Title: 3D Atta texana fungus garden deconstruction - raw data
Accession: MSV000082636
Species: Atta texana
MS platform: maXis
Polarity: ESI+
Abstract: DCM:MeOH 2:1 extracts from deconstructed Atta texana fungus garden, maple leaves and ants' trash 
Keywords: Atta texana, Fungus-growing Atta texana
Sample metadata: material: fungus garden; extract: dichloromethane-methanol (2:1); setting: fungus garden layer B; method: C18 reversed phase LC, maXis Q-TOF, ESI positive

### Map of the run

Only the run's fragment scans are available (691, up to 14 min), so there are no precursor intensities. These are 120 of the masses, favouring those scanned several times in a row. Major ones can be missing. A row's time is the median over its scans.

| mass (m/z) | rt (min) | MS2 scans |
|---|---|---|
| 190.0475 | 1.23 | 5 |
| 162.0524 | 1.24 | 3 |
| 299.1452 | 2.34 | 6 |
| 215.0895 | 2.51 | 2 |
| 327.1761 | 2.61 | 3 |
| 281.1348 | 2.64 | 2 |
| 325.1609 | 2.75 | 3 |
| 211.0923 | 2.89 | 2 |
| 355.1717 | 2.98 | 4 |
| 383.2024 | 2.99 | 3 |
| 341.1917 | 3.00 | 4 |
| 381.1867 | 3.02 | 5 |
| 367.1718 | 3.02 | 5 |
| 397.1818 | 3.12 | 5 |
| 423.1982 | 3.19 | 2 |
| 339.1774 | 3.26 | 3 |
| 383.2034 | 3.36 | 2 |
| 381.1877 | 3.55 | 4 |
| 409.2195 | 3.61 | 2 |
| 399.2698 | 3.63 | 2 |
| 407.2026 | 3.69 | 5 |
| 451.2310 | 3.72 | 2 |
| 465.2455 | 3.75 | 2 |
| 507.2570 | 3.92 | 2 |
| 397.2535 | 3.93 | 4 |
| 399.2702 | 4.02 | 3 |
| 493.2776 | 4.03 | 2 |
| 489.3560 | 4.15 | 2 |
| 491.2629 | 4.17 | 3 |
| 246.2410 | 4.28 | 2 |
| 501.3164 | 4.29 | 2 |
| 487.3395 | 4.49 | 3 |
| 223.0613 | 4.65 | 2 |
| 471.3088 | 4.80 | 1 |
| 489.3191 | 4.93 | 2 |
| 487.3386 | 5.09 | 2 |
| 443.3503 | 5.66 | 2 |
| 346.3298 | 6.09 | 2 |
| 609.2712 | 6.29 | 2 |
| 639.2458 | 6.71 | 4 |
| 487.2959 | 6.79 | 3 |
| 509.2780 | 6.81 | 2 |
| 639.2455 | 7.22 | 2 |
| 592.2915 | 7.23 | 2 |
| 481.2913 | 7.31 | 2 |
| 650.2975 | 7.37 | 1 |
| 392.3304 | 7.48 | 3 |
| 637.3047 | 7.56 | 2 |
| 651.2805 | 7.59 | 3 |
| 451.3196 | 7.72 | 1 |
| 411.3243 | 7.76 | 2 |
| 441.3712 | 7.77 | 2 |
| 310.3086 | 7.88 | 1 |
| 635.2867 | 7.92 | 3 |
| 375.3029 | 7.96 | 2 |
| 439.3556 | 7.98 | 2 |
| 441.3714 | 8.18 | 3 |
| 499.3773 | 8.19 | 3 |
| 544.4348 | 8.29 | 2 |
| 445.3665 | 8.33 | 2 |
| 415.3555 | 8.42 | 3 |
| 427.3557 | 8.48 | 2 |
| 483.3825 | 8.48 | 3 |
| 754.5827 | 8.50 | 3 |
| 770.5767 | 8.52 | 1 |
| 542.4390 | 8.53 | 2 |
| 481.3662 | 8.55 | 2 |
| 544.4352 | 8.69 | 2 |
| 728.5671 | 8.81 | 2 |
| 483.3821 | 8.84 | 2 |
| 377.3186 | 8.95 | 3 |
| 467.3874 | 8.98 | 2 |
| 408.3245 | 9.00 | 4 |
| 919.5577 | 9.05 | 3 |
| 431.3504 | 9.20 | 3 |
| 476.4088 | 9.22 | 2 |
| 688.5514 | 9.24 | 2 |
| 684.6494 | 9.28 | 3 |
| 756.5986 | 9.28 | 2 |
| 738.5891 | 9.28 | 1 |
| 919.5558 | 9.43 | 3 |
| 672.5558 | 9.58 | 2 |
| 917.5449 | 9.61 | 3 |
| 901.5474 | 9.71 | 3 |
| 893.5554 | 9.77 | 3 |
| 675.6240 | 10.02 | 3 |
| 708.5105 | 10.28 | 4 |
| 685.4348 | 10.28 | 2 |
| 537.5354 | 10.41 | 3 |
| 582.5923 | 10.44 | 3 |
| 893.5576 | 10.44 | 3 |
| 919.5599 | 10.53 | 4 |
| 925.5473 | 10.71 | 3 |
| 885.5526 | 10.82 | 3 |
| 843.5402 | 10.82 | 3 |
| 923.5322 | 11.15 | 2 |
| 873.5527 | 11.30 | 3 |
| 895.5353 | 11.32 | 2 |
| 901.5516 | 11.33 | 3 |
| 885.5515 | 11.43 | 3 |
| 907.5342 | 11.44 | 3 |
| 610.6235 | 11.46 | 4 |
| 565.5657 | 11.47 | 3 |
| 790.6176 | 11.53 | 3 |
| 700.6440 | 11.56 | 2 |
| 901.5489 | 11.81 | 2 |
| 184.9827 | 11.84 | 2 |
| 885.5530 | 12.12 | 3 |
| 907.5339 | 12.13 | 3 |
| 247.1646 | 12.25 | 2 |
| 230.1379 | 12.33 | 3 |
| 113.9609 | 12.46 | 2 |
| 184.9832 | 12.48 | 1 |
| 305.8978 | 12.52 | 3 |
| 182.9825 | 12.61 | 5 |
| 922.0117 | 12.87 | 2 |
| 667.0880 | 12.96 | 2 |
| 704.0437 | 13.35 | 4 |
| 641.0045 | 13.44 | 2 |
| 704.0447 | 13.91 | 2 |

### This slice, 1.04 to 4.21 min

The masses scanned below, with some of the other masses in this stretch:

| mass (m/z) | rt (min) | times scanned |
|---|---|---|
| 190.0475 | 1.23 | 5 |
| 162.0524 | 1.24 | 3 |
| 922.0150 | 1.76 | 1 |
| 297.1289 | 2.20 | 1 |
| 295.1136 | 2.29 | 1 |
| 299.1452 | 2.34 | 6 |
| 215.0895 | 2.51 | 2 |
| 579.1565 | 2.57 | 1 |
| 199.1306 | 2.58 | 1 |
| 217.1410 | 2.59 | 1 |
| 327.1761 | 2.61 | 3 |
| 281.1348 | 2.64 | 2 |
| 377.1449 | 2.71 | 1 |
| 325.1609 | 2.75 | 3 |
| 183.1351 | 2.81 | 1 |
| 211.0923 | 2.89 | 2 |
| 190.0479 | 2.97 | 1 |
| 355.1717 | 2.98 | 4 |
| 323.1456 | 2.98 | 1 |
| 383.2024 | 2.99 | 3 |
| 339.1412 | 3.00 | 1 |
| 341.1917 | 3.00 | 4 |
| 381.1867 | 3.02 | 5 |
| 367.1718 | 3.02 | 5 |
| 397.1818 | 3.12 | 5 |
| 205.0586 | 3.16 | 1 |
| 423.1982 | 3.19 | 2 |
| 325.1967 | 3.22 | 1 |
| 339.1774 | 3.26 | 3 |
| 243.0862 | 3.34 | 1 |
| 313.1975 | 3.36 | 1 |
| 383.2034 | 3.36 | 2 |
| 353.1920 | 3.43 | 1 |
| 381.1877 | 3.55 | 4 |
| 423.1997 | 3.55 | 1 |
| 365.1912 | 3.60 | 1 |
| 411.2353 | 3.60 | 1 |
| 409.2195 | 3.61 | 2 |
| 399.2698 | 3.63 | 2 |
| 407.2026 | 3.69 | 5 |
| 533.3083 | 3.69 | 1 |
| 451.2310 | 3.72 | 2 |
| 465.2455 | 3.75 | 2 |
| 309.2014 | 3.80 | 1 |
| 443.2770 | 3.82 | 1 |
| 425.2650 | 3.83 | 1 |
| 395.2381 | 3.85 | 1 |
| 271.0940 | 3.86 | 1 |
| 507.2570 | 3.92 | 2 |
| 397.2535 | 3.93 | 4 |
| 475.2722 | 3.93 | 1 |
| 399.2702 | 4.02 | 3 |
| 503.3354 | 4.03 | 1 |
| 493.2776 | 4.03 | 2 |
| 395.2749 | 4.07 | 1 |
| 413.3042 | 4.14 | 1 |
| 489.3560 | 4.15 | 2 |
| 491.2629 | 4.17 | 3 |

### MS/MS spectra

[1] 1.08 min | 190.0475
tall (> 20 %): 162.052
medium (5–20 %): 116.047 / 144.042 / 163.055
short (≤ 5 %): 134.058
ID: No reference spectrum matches. Candidate ion formulas, none certain: C8H9NNaO3+, score 0.16. Neutral losses: CO to 162.052, CH2O2 to 144.042, C2H2O3 to 116.047.

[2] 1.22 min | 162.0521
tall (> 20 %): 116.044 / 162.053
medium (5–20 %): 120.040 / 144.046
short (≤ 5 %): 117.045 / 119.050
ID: The ion is C7H9NNaO2+. A better scan would help confirm this.

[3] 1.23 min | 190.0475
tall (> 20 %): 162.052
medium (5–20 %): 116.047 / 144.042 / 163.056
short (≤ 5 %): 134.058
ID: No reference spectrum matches. Candidate ion formulas, none certain: C8H9NNaO3+, score 0.16. Neutral losses: CO to 162.052, CH2O2 to 144.042, C2H2O3 to 116.047.

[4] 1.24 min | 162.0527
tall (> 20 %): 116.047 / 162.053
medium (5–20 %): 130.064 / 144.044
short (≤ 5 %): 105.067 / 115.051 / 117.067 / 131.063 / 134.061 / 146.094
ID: The ion is C7H9NNaO2+. A better scan would help confirm this.

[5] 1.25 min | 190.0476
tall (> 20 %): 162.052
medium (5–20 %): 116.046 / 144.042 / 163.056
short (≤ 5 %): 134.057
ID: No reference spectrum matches. Candidate ion formulas, none certain: C8H9NNaO3+, score 0.09. Neutral losses: CO to 162.052, CH2O2 to 144.042, C2H2O3 to 116.046.

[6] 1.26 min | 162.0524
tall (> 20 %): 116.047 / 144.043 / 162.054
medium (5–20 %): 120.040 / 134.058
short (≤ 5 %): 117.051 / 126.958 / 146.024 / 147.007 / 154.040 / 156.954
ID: The ion is C7H9NNaO2+. A better scan would help confirm this.

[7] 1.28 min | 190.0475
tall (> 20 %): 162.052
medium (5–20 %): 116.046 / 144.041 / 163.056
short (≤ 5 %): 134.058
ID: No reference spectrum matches. Candidate ion formulas, none certain: C8H9NNaO3+, score 0.11. Neutral losses: CO to 162.052, CH2O2 to 144.041, C2H2O3 to 116.046.

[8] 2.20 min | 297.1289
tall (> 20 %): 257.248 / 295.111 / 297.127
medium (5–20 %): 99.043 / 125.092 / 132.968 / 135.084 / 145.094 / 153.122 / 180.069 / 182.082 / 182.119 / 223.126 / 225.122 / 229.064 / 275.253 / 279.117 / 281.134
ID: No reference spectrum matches. Formula: undetermined.

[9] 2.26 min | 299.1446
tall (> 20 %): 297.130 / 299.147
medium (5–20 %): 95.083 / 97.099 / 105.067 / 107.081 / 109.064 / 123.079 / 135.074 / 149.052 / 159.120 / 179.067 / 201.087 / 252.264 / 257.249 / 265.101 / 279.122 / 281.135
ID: Ion formula probably C13H24NaO6+. A better scan would help confirm this.

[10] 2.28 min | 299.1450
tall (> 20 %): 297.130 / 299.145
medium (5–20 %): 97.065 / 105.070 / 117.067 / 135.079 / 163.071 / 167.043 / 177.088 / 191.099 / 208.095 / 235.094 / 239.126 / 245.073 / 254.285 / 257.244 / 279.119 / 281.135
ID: Ion formula probably C13H24NaO6+. A better scan would help confirm this.

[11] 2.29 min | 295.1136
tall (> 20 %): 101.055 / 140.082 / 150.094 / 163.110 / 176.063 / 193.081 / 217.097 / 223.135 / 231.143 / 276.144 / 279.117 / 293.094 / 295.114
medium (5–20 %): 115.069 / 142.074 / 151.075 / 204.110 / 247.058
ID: Ion formula probably C13H20NaO6+. A better scan would help confirm this. Much of the strong signal is not assigned to this ion.

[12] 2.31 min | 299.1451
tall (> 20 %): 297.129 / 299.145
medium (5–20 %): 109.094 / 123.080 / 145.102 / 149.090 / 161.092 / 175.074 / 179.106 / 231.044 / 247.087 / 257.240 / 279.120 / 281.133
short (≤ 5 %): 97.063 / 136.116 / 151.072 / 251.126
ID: Ion formula probably C13H24NaO6+. A better scan would help confirm this.

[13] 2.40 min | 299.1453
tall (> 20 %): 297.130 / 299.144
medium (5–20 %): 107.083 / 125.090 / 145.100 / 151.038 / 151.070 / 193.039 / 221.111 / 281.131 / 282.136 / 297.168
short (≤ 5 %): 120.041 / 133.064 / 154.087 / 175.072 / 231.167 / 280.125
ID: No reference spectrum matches. Formula: undetermined.

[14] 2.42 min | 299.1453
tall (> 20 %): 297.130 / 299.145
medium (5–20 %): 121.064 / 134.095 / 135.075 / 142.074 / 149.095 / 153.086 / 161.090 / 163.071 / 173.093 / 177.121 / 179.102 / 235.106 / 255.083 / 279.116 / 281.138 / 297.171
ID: Ion formula probably C13H24NaO6+. A better scan would help confirm this.

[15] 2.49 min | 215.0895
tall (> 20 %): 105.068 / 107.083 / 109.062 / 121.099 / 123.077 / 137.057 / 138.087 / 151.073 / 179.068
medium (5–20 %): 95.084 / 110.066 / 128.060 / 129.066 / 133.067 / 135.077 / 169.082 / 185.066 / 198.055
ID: Ion formula probably C10H15O5+. Much of the strong signal is not assigned to this ion.

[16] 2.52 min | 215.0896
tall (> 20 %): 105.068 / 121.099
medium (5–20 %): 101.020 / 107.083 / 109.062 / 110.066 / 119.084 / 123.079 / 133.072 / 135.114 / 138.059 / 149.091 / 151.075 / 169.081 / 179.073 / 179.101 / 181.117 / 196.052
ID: Ion formula probably C8H16NaO5+. This ion alone may not settle the call.
Assigned peaks:
- 123.079 C6H12NaO+ (loss of C2H4O4)
- 109.062 C5H10NaO+
- 101.020 C2H6NaO3+

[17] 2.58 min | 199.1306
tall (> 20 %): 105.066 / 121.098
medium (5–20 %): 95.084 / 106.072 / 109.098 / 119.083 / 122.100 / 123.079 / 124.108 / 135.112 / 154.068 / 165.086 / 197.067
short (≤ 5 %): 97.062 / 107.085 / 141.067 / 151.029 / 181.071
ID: C9H20NaO3+; most likely C9H20O3 as [M+Na]+. No structure assigned. A better scan would help confirm this.
Assigned peaks:
- 123.079 C6H12NaO+ (loss of C3H8O2)
- 107.085 C8H11+
- 97.062 C4H10NaO+

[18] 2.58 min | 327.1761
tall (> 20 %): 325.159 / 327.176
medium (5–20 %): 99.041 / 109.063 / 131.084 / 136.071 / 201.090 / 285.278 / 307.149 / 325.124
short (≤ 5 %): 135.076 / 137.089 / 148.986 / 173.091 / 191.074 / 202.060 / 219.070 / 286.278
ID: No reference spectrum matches. Formula: undetermined.

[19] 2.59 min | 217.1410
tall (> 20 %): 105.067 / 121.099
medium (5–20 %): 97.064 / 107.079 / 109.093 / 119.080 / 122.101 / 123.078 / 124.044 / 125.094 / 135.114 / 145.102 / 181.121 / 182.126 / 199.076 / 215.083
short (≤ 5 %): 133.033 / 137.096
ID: Ion formula probably C9H22NaO4+. This ion alone may not settle the call.
Assigned peaks:
- 125.094 C6H14NaO+ (loss of C3H8O3)
- 97.064 C6H9O+

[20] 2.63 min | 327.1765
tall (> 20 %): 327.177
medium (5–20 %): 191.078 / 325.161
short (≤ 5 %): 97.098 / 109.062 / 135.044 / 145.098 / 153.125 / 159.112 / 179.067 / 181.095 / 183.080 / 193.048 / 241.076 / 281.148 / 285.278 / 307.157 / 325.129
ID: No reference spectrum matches. Formula: undetermined.

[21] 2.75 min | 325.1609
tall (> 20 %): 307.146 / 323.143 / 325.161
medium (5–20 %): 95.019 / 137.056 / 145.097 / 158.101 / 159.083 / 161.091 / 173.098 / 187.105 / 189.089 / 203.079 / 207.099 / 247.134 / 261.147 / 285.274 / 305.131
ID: Ion formula probably C15H26NaO6+. A better scan would help confirm this.

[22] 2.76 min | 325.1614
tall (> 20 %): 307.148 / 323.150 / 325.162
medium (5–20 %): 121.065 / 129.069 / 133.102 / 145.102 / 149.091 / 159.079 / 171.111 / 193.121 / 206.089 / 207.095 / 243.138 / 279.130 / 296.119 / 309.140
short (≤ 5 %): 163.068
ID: Ion formula probably C15H26NaO6+. A better scan would help confirm this.

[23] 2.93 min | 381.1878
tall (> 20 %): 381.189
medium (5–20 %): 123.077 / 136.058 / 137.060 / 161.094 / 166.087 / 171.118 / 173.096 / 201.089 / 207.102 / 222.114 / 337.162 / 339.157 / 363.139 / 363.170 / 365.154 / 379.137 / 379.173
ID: Ion formula probably C18H30NaO7+. A better scan would help confirm this.

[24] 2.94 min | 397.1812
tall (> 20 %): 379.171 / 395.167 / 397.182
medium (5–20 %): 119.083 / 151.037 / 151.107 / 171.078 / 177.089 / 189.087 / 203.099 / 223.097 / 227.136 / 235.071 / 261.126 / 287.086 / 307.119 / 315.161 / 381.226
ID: Ion formula probably C18H30NaO8+. A better scan would help confirm this.

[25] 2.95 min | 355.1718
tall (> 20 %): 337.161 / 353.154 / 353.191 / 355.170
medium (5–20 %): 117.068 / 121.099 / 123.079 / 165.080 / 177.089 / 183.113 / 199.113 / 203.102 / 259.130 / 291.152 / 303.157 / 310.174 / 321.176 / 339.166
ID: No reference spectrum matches. Formula: undetermined. Neutral losses: H2O to 337.161.

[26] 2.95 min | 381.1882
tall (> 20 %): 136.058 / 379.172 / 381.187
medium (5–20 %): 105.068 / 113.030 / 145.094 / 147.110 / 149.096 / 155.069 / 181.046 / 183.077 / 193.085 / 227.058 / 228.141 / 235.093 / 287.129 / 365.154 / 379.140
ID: Ion formula probably C18H30NaO7+. A better scan would help confirm this.

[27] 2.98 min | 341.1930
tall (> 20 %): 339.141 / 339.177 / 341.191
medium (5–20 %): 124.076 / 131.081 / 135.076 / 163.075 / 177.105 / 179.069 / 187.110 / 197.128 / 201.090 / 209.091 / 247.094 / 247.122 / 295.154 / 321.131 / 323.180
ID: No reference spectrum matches. Formula: undetermined. By mass alone: 131.081 C5H11N2O2+, 124.076 C7H10NO+.

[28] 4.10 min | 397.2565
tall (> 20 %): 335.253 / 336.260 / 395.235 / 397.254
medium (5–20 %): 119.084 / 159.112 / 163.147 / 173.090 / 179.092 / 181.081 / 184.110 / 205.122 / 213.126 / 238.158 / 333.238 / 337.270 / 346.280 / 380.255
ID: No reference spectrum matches. Formula: undetermined.

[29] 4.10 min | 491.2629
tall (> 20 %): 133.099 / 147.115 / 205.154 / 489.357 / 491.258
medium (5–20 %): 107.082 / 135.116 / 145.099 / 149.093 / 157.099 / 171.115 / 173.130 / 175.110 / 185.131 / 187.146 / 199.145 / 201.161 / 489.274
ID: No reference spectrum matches. Formula: undetermined. By mass alone: 135.116 C10H15+.

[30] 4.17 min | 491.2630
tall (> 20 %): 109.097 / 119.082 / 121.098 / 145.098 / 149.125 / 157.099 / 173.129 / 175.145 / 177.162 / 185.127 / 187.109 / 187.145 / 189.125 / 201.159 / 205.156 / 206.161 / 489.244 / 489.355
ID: Ion formula probably C25H40NaO8+. A better scan would help confirm this.

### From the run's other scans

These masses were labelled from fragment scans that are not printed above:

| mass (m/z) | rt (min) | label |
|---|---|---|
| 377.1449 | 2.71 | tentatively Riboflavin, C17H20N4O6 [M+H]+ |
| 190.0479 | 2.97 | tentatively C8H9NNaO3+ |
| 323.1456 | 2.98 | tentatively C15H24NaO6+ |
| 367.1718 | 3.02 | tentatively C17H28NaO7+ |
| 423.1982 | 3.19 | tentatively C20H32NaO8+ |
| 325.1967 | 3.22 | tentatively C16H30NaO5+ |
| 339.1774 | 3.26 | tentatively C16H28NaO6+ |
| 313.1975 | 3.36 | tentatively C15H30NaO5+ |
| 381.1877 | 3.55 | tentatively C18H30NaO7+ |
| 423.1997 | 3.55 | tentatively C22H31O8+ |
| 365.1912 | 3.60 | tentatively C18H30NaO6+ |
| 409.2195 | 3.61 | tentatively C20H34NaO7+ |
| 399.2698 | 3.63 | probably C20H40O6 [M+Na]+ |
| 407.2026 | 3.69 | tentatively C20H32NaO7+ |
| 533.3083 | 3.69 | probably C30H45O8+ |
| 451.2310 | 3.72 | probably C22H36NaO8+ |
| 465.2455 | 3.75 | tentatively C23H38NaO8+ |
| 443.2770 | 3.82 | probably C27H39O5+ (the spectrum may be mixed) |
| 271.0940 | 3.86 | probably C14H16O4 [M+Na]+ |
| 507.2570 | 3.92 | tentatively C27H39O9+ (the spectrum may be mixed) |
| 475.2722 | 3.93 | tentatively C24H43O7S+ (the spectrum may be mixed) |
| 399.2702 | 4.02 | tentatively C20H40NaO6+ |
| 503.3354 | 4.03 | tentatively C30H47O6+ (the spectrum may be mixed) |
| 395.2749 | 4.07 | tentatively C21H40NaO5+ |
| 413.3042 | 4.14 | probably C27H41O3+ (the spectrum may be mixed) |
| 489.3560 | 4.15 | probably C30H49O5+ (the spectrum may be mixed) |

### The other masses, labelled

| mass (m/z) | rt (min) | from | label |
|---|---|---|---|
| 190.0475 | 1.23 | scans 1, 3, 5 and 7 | no label |
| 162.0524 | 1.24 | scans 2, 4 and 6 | probably C7H9NNaO2+ |
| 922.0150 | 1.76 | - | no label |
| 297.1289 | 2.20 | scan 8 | no label |
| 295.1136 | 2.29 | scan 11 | tentatively C13H20NaO6+ (the spectrum may be mixed) |
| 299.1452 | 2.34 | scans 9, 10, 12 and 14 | tentatively C13H24NaO6+ |
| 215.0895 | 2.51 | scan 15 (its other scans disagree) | tentatively C10H15O5+ (the spectrum may be mixed) |
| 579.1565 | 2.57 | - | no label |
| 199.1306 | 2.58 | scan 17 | probably C9H20O3 [M+Na]+ |
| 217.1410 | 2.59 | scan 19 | tentatively C9H22NaO4+ |
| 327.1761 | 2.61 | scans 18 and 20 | no label |
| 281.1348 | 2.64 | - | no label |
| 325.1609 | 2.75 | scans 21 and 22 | tentatively C15H26NaO6+ |
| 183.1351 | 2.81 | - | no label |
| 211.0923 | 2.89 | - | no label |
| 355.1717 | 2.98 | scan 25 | no label |
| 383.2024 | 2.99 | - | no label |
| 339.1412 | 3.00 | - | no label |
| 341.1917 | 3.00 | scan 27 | no label |
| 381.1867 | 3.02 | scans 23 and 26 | tentatively C18H30NaO7+ |
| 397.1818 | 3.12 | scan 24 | tentatively C18H30NaO8+ |
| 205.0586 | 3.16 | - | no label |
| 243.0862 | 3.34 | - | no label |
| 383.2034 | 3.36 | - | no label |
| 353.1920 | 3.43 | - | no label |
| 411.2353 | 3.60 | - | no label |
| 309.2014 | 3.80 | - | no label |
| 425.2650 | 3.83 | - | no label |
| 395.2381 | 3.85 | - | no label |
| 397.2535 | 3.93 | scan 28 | no label |
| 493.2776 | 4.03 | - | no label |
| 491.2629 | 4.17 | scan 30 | tentatively C25H40NaO8+ |